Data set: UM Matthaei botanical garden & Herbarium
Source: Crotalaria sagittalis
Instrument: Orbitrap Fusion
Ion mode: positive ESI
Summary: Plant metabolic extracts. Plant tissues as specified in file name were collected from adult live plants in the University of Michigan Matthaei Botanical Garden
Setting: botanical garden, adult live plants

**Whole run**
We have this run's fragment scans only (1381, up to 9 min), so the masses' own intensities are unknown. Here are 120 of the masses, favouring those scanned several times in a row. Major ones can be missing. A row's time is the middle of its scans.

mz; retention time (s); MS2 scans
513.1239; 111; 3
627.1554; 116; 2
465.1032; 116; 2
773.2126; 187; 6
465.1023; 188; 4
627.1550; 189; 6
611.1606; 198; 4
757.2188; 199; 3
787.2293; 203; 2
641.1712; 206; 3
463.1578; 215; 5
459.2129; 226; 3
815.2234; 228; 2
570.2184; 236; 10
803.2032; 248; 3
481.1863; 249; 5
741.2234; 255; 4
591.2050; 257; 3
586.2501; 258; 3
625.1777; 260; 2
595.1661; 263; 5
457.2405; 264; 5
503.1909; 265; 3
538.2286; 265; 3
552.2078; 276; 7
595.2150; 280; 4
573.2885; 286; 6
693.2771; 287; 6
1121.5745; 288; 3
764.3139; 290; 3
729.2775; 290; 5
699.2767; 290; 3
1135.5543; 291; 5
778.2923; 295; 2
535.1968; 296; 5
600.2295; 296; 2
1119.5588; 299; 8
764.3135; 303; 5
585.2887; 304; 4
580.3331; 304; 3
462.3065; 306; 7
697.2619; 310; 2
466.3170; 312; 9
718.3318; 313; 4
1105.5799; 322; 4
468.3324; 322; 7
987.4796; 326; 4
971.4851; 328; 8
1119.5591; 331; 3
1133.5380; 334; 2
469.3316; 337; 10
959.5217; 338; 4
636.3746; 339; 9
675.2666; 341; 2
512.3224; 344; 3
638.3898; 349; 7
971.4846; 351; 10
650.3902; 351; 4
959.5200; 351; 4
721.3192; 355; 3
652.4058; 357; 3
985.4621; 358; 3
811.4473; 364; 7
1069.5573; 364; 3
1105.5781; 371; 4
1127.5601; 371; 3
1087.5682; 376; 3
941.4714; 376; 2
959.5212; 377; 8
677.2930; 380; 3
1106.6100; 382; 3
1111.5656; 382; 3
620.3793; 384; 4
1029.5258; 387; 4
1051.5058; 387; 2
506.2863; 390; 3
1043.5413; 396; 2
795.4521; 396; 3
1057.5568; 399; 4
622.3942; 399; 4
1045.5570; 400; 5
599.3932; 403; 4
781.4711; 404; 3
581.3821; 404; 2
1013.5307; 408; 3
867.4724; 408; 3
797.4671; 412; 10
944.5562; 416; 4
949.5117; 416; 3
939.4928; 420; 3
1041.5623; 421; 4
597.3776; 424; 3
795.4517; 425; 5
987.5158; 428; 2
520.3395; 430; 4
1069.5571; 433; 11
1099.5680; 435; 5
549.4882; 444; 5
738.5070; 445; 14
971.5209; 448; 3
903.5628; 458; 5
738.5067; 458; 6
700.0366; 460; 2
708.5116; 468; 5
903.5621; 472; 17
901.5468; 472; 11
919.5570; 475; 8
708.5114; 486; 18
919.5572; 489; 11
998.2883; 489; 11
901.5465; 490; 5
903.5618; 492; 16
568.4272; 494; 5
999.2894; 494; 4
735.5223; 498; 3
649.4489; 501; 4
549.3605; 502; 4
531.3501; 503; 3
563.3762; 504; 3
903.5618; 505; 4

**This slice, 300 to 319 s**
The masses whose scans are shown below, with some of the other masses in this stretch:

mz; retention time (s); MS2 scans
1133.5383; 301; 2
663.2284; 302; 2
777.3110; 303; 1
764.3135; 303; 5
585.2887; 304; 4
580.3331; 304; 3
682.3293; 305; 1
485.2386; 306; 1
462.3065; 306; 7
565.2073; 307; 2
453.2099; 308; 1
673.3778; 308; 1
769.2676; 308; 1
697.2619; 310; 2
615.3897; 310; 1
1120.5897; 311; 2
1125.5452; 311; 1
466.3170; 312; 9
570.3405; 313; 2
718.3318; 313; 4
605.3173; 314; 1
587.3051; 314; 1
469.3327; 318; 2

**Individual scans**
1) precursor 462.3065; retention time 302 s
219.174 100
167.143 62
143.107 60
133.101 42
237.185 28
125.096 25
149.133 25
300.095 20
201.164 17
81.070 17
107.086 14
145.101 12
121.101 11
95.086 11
C23H44NO8+; most likely C23H40O8 as [M+NH4]+. No structure assigned.
Annotated peaks: 81.070 = C6H9+; 95.086 = C7H11+; 107.086 = C8H11+; 121.101 = C9H13+; 125.096 = C8H13O+; 133.101 = C10H13+; 143.107 = C8H15O2+; 145.101 = C11H13+; 167.143 = C11H19O+; 201.164 = C15H21+; 219.174 = C15H23O+; 237.185 = C15H25O2+

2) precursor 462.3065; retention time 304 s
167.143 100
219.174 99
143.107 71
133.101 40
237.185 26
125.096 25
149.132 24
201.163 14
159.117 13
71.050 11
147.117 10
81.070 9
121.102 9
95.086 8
C23H44NO8+; most likely C23H40O8 as [M+NH4]+. No structure assigned.
Annotated peaks: 71.050 = C4H7O+; 81.070 = C6H9+; 95.086 = C7H11+; 121.102 = C9H13+; 125.096 = C8H13O+; 133.101 = C10H13+; 143.107 = C8H15O2+; 147.117 = C11H15+; 159.117 = C12H15+; 167.143 = C11H19O+; 201.163 = C15H21+; 219.174 = C15H23O+; 237.185 = C15H25O2+

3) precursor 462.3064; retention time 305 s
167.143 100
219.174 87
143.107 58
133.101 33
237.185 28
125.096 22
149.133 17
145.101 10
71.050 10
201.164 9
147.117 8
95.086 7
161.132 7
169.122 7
C23H44NO8+; most likely C23H40O8 as [M+NH4]+. No structure assigned.
Annotated peaks: 71.050 = C4H7O+; 95.086 = C7H11+; 125.096 = C8H13O+; 133.101 = C10H13+; 143.107 = C8H15O2+; 145.101 = C11H13+; 147.117 = C11H15+; 161.132 = C12H17+; 167.143 = C11H19O+; 169.122 = C10H17O2+; 201.164 = C15H21+; 219.174 = C15H23O+; 237.185 = C15H25O2+

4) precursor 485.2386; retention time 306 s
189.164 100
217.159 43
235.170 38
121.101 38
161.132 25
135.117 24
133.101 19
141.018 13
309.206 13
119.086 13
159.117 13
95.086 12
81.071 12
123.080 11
The ion is C24H37O10+.
Annotated peaks: 81.071 = C6H9+; 95.086 = C7H11+; 119.086 = C9H11+; 121.101 = C9H13+; 123.080 = C8H11O+; 133.101 = C10H13+; 135.117 = C10H15+; 141.018 = C6H5O4+; 159.117 = C12H15+; 161.132 = C12H17+; 189.164 = C14H21+; 217.159 = C15H21O+; 235.170 = C15H23O2+; 309.206 = C18H29O4+

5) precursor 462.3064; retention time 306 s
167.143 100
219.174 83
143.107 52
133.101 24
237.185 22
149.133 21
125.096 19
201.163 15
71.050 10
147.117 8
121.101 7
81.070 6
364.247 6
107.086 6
C23H44NO8+; most likely C23H40O8 as [M+NH4]+. No structure assigned.
Annotated peaks: 71.050 = C4H7O+; 81.070 = C6H9+; 107.086 = C8H11+; 121.101 = C9H13+; 125.096 = C8H13O+; 133.101 = C10H13+; 143.107 = C8H15O2+; 147.117 = C11H15+; 167.143 = C11H19O+; 201.163 = C15H21+; 219.174 = C15H23O+; 237.185 = C15H25O2+; 364.247 = C21H34NO4+

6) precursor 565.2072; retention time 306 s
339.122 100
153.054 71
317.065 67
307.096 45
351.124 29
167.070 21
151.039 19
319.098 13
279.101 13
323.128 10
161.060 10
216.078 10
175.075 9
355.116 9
Ion formula probably C31H33O10+.
Annotated peaks: 151.039 = C8H7O3+; 153.054 = C8H9O3+; 161.060 = C10H9O2+; 167.070 = C9H11O3+; 175.075 = C11H11O2+; 279.101 = C18H15O3+; 307.096 = C19H15O4+; 317.065 = C16H13O7+; 319.098 = C20H15O4+; 323.128 = C20H19O4+; 339.122 = C20H19O5+; 351.124 = C21H19O5+

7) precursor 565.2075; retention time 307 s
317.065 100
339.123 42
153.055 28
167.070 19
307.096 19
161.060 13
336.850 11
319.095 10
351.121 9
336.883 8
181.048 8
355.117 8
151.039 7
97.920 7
Ion formula probably C31H33O10+. This scan alone may not settle the call.
Annotated peaks: 151.039 = C8H7O3+; 153.055 = C8H9O3+; 161.060 = C10H9O2+; 167.070 = C9H11O3+; 307.096 = C19H15O4+; 317.065 = C16H13O7+; 339.123 = C20H19O5+; 355.117 = C20H19O6+

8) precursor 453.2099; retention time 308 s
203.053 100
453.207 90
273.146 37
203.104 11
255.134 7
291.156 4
C21H34NaO9+; most likely C21H34O9 as [M+Na]+. No structure assigned. Likely class: Prenol lipids.
Annotated peaks: 203.053 = C6H12NaO6+; 203.104 = C11H16NaO2+; 273.146 = C15H22NaO3+; 453.207 = C21H34NaO9+ precursor

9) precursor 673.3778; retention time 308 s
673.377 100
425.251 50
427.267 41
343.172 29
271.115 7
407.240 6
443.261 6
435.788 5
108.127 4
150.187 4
Formula candidates: C32H58NaO13+, score 0.27.

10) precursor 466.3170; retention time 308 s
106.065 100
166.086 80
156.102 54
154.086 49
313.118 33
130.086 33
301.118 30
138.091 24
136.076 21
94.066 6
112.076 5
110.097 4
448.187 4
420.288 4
Formula candidates: C26H44NO6+, score 0.87. Assuming C26H44NO6+: fragment formulas: 166.086 C9H12NO2+, 156.102 C8H14NO2+, 154.086 C8H12NO2+, 138.091 C8H12NO+, 136.076 C8H10NO+, 130.086 C6H12NO2+, 112.076 C6H10NO+, 106.065 C7H8N+, 94.066 C6H8N+.

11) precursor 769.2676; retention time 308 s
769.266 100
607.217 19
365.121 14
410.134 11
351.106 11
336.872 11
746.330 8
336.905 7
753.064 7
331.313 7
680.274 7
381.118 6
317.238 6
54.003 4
Ion formula probably C37H46NaO16+.
Annotated peaks: 351.106 = C15H20NaO8+; 365.121 = C16H22NaO8+; 410.134 = C21H23NaO7+•; 769.266 = C37H46NaO16+ precursor

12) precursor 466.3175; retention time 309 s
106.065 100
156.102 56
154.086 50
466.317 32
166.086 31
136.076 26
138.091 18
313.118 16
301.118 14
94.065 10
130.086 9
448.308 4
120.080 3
Formula candidates: C26H44NO6+, score 0.80. Assuming C26H44NO6+: fragment formulas: 448.308 C26H42NO5+, 166.086 C9H12NO2+, 156.102 C8H14NO2+, 154.086 C8H12NO2+, 138.091 C8H12NO+, 136.076 C8H10NO+, 130.086 C6H12NO2+, 106.065 C7H8N+, 94.065 C6H8N+.

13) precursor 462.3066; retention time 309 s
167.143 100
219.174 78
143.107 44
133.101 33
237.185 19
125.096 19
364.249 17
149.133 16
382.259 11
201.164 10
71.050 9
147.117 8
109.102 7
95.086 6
C23H44NO8+; most likely C23H40O8 as [M+NH4]+. No structure assigned.
Annotated peaks: 71.050 = C4H7O+; 95.086 = C7H11+; 109.102 = C8H13+; 125.096 = C8H13O+; 133.101 = C10H13+; 143.107 = C8H15O2+; 147.117 = C11H15+; 167.143 = C11H19O+; 201.164 = C15H21+; 219.174 = C15H23O+; 237.185 = C15H25O2+; 364.249 = C21H34NO4+; 382.259 = C21H36NO5+

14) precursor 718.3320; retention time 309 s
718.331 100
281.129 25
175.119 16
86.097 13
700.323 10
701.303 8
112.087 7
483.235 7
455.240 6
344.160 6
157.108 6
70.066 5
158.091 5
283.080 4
Losses from the precursor: H2O to 700.323. Low-mass fragments fit 157.108 C6H13N4O+, 86.097 C5H12N+, 70.066 C4H8N+.

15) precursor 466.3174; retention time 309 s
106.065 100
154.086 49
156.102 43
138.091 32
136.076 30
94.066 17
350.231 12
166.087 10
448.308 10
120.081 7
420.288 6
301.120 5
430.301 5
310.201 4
Formula candidates: C26H44NO6+, score 0.84. Assuming C26H44NO6+: fragments: 448.308 C26H42NO5+, 166.087 C9H12NO2+, 156.102 C8H14NO2+, 154.086 C8H12NO2+, 138.091 C8H12NO+, 136.076 C8H10NO+, 120.081 C8H10N+, 106.065 C7H8N+, 94.066 C6H8N+.

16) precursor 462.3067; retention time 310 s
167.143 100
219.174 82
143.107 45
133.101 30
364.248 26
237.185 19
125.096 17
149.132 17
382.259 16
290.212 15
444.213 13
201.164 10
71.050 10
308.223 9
Ion formula probably C23H44NO8+. This scan alone may not settle the call.
Annotated peaks: 71.050 = C4H7O+; 125.096 = C8H13O+; 133.101 = C10H13+; 143.107 = C8H15O2+; 167.143 = C11H19O+; 201.164 = C15H21+; 219.174 = C15H23O+; 237.185 = C15H25O2+; 364.248 = C21H34NO4+; 382.259 = C21H36NO5+

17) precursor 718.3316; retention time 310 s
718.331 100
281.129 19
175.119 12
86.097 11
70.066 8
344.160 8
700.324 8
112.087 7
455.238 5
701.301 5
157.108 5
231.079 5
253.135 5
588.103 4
Losses from the precursor: H2O to 700.324. Low-mass fragments fit 157.108 C6H13N4O+, 86.097 C5H12N+, 70.066 C4H8N+. Formula candidates: C26H49N9NaO13+, score 0.13.

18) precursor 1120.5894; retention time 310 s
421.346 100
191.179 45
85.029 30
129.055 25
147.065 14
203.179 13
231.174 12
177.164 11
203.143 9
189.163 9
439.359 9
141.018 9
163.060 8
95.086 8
[M+NH4]+ of C54H86O23; a weak lead is CC1OC(OC2C(CO)OC(OC(=O)C34CCC(C)(C)CC3C3=CCC5C6(C)CCC(OC7OC(C(=O)O)C(O)C(O)C7OC7OC(CO)C(O)C(O)C7O)C(C)(C)C6CCC5(C)C3(C)CC4)C(O)C2O)C(O)C(O)C1O or something close to it.
Annotated peaks: 85.029 = C4H5O2+; 95.086 = C7H11+; 129.055 = C6H9O3+; 141.018 = C6H5O4+; 147.065 = C6H11O4+; 163.060 = C6H11O5+; 177.164 = C13H21+; 189.163 = C14H21+; 191.179 = C14H23+; 203.143 = C14H19O+; 203.179 = C15H23+; 231.174 = C16H23O+; 421.346 = C30H45O+; 439.359 = C30H47O2+

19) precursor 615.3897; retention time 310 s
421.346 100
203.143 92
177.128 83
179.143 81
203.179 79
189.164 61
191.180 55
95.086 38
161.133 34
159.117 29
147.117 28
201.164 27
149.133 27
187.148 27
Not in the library, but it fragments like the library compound (CC(=O)OCC1(C)C(OC(C)=O)CCC2(C)CC3CCC4=C(CC(=O)C5C4(C)CCC(OC(C)=O)C5(C)C)CC3(C)CC21) offset by +15.9949 = +O. Formula C36H54O8, [M+H]+. The formula is firmer than the structure.
Annotated peaks: 95.086 = C7H11+; 147.117 = C11H15+; 159.117 = C12H15+; 161.133 = C12H17+; 177.128 = C12H17O+; 179.143 = C12H19O+; 187.148 = C14H19+; 189.164 = C14H21+; 191.180 = C14H23+; 201.164 = C15H21+; 203.143 = C14H19O+; 203.179 = C15H23+; 421.346 = C30H45O+

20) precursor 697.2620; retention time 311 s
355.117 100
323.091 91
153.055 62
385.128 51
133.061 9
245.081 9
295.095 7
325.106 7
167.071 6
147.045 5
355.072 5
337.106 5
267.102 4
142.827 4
Formula candidates: C38H42NaO11+, score 0.19.

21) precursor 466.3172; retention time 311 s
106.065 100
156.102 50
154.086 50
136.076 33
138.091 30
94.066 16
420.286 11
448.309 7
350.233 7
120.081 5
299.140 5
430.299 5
The ion is best explained as C26H44NO6+.
Annotated peaks: 94.066 = C6H8N+; 106.065 = C7H8N+; 120.081 = C8H10N+; 136.076 = C8H10NO+; 138.091 = C8H12NO+; 154.086 = C8H12NO2+; 156.102 = C8H14NO2+; 350.233 = C20H32NO4+; 420.286 = C25H40O5+•

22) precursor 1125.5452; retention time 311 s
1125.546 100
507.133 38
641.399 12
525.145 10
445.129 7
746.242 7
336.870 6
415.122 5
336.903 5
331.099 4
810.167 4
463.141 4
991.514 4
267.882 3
Elutes with scan 18, and together they fit one molecule, C54H86O23, as [M+NH4]+ there and [M+Na]+ here. From this scan alone: [M+Na]+ of C54H86O23; a weak lead is CC1OC(OC2C(OC3C(OC4CCC5(C)C(CCC6(C)C5CC=C5C7CC(C)(C)CCC7(C(=O)OC7OC(CO)C(O)C(O)C7O)CCC56C)C4(C)C)OC(C(=O)O)C(O)C3O)OC(CO)C(O)C2O)C(O)C(O)C1O or something close to it.
Ranked candidates for C54H86O23 [M+Na]+: CC1OC(OC2C(OC3C(OC4CCC5(C)C(CCC6(C)C5CC=C5C7CC(C)(C)CCC7(C(=O)OC7OC(CO)C(O)C(O)C7O)CCC56C)C4(C)C)OC(C(=O)O)C(O)C3O)OC(CO)C(O)C2O)C(O)C(O)C1O: 10%; CC1OC(OC2C(OC3C(OC4CCC5(C)C(CCC6(C)C5CC=C5C7CC(C)(C)CC(OC8OC(C)C(O)C(O)C8O)C7(C)CC(=O)C56C)C4(C)CO)OC(C(=O)O)C(O)C3O)OC(CO)C(O)C2O)C(O)C(O)C1O: 7%; something else: 83%
Annotated peaks: 331.099 = C12H20NaO9+; 445.129 = C26H21O7+; 1125.546 = C54H86NaO23+ precursor

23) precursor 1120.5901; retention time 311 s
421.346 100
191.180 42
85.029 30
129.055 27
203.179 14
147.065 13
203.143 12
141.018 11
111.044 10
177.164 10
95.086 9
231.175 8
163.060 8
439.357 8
[M+NH4]+ of C54H86O23; a weak lead is CC1OC(OC2C(CO)OC(OC(=O)C34CCC(C)(C)CC3C3=CCC5C6(C)CCC(OC7OC(C(=O)O)C(O)C(O)C7OC7OC(CO)C(O)C(O)C7O)C(C)(C)C6CCC5(C)C3(C)CC4)C(O)C2O)C(O)C(O)C1O or something close to it.
Annotated peaks: 85.029 = C4H5O2+; 95.086 = C7H11+; 111.044 = C6H7O2+; 129.055 = C6H9O3+; 141.018 = C6H5O4+; 147.065 = C6H11O4+; 163.060 = C6H11O5+; 177.164 = C13H21+; 191.180 = C14H23+; 203.143 = C14H19O+; 203.179 = C15H23+; 231.175 = C16H23O+; 421.346 = C30H45O+; 439.357 = C30H47O2+

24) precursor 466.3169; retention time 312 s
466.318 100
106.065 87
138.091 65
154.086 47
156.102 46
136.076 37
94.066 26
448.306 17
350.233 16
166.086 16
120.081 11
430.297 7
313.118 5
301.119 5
The ion is best explained as C26H44NO6+.
Annotated peaks: 94.066 = C6H8N+; 106.065 = C7H8N+; 120.081 = C8H10N+; 136.076 = C8H10NO+; 138.091 = C8H12NO+; 154.086 = C8H12NO2+; 156.102 = C8H14NO2+; 166.086 = C9H12NO2+; 350.233 = C20H32NO4+; 430.297 = C26H40NO4+ (2 H2O lost); 448.306 = C26H42NO5+ (H2O lost); 466.318 = C26H44NO6+ precursor

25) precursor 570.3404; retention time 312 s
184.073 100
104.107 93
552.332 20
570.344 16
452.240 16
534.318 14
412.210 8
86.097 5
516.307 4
A weak lead: LPC 18:1;O3, C26H52NO10P, [M+H]+.
Annotated peaks: 86.097 = C5H12N+; 104.107 = C5H14NO+; 184.073 = C5H15NO4P+; 412.210 = C17H35NO8P+; 452.240 = C20H39NO8P+; 534.318 = C26H49NO8P+ (2 H2O lost); 552.332 = C26H51NO9P+ (H2O lost); 570.344 = C26H53NO10P+ precursor

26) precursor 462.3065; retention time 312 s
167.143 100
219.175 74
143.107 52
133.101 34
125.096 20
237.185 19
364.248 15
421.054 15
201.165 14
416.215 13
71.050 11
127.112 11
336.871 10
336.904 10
C23H44NO8+; most likely C23H40O8 as [M+NH4]+. No structure assigned.
Annotated peaks: 71.050 = C4H7O+; 125.096 = C8H13O+; 127.112 = C8H15O+; 133.101 = C10H13+; 143.107 = C8H15O2+; 167.143 = C11H19O+; 201.165 = C15H21+; 219.175 = C15H23O+; 237.185 = C15H25O2+; 364.248 = C21H34NO4+

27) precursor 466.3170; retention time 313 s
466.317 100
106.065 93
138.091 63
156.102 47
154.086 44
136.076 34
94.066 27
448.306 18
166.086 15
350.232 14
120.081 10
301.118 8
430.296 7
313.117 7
Losses from the precursor: H2O to 448.306. Formula candidates: C26H44NO6+, score 0.89. Assuming C26H44NO6+: fragments: 448.306 C26H42NO5+, 430.296 C26H40NO4+, 350.232 C20H32NO4+, 166.086 C9H12NO2+, 156.102 C8H14NO2+, 154.086 C8H12NO2+, 138.091 C8H12NO+, 136.076 C8H10NO+, 120.081 C8H10N+, 106.065 C7H8N+, 94.066 C6H8N+.

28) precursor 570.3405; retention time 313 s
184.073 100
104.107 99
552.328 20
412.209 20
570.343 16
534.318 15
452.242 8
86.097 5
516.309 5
A weak lead: LPC 18:1;O3, C26H52NO10P, [M+H]+.
Annotated peaks: 86.097 = C5H12N+; 104.107 = C5H14NO+; 184.073 = C5H15NO4P+; 412.209 = C17H35NO8P+; 452.242 = C20H39NO8P+; 516.309 = C26H47NO7P+ (3 H2O lost); 534.318 = C26H49NO8P+ (2 H2O lost); 552.328 = C26H51NO9P+ (H2O lost); 570.343 = C26H53NO10P+ precursor

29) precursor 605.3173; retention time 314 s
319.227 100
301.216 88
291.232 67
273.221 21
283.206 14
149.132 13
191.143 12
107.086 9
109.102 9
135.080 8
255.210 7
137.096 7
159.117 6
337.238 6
C29H49O13+; most likely C29H48O13 as [M+H]+. No structure assigned. Likely class: Fatty Acyls.
Annotated peaks: 107.086 = C8H11+; 109.102 = C8H13+; 135.080 = C9H11O+; 137.096 = C9H13O+; 159.117 = C12H15+; 191.143 = C13H19O+; 255.210 = C19H27+; 273.221 = C19H29O+; 283.206 = C20H27O+; 291.232 = C19H31O2+; 301.216 = C20H29O2+; 319.227 = C20H31O3+; 337.238 = C20H33O4+

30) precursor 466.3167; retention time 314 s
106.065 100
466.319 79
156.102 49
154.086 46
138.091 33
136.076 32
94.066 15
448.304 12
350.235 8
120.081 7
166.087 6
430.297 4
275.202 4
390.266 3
Precursor ion composition C26H44NO6+; no structure assigned.
Annotated peaks: 94.066 = C6H8N+; 106.065 = C7H8N+; 120.081 = C8H10N+; 136.076 = C8H10NO+; 138.091 = C8H12NO+; 154.086 = C8H12NO2+; 156.102 = C8H14NO2+; 166.087 = C9H12NO2+; 448.304 = C26H42NO5+ (H2O lost); 466.319 = C26H44NO6+ precursor

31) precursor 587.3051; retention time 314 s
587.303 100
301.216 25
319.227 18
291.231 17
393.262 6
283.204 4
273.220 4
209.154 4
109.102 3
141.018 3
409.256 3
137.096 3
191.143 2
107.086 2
Appears at about the same time as scan 29, and the two masses fit one molecule, C29H48O13, as [M+H]+ there and [M+H-H2O]+ here. That would make the ion C29H47O12+.
Annotated peaks: 107.086 = C8H11+; 109.102 = C8H13+; 137.096 = C9H13O+; 141.018 = C6H5O4+; 191.143 = C13H19O+; 209.154 = C13H21O2+; 291.231 = C19H31O2+; 301.216 = C20H29O2+; 319.227 = C20H31O3+; 393.262 = C23H37O5+; 587.303 = C29H47O12+ precursor

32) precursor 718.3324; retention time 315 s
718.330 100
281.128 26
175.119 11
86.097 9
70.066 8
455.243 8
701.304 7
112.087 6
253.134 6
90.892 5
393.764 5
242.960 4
Low-mass fragments fit 112.087 C5H10N3+, 86.097 C5H12N+, 70.066 C4H8N+.

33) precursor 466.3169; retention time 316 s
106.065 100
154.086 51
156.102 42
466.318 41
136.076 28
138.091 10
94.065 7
Formula candidates: C26H44NO6+, score 0.86. If right, neutral C26H43NO6, [M+H]+. Assuming C26H44NO6+: fragments: 156.102 C8H14NO2+, 154.086 C8H12NO2+, 138.091 C8H12NO+, 136.076 C8H10NO+, 106.065 C7H8N+, 94.065 C6H8N+.

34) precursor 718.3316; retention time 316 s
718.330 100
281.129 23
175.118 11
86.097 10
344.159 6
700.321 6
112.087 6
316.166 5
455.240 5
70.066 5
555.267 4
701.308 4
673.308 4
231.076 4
Losses from the precursor: NH3 to 701.308, H2O to 700.321, CH3NO to 673.308. Low-mass fragments fit 86.097 C5H12N+, 70.066 C4H8N+.

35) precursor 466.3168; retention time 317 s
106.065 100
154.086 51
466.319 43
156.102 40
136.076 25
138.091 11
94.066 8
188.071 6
Formula candidates: C26H44NO6+, score 0.87. If right, neutral C26H43NO6, [M+H]+. Assuming C26H44NO6+: assigned product ions: 188.071 C11H10NO2+, 156.102 C8H14NO2+, 154.086 C8H12NO2+, 138.091 C8H12NO+, 136.076 C8H10NO+, 106.065 C7H8N+, 94.066 C6H8N+.

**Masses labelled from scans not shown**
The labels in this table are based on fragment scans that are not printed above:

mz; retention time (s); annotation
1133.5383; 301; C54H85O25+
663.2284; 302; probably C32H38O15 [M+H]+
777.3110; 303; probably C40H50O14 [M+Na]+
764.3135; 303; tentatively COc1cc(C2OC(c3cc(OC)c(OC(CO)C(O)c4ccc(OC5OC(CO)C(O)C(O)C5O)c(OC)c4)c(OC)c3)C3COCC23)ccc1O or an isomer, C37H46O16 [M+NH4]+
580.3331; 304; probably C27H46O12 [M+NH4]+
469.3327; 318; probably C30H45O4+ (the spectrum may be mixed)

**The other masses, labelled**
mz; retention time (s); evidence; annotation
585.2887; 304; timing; probably [M+Na]+ of the molecule that gives 580.3331 (C27H46O12)
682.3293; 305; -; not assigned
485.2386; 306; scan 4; C24H37O10+
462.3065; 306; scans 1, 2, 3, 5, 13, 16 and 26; probably C23H40O8 [M+NH4]+
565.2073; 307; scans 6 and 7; tentatively C31H33O10+
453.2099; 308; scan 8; probably C21H34O9 [M+Na]+
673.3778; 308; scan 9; not assigned
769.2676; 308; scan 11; tentatively C37H46NaO16+
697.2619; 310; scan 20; not assigned
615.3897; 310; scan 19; probably C36H54O8 [M+H]+
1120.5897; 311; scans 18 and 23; tentatively CC1OC(OC2C(CO)OC(OC(=O)C34CCC(C)(C)CC3C3=CCC5C6(C)CCC(OC7OC(C(=O)O)C(O)C(O)C7OC7OC(CO)C(O)C(O)C7O)C(C)(C)C6CCC5(C)C3(C)CC4)C(O)C2O)C(O)C(O)C1O or an isomer, C54H86O23 [M+NH4]+
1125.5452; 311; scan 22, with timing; tentatively CC1OC(OC2C(OC3C(OC4CCC5(C)C(CCC6(C)C5CC=C5C7CC(C)(C)CCC7(C(=O)OC7OC(CO)C(O)C(O)C7O)CCC56C)C4(C)C)OC(C(=O)O)C(O)C3O)OC(CO)C(O)C2O)C(O)C(O)C1O or an isomer, C54H86O23 [M+Na]+, though it may just be [M+Na]+ of the molecule that gives 1120.5897 (C54H86O23)
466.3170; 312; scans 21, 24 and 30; C26H44NO6+
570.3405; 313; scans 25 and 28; tentatively LPC 18:1;O3, C26H52NO10P [M+H]+
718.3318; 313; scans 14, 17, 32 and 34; not assigned
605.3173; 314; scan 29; probably C29H48O13 [M+H]+
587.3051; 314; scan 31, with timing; probably [M+H-H2O]+ of the molecule that gives 605.3173 (C29H48O13)

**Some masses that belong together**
- At 304 s, 2 masses probably come from one molecule, C27H46O12: 580.3331 [M+NH4]+ and 585.2887 [M+Na]+.
- At 314 s, 2 masses probably come from one molecule, C29H48O13: 605.3173 [M+H]+ and 587.3051 [M+H-H2O]+.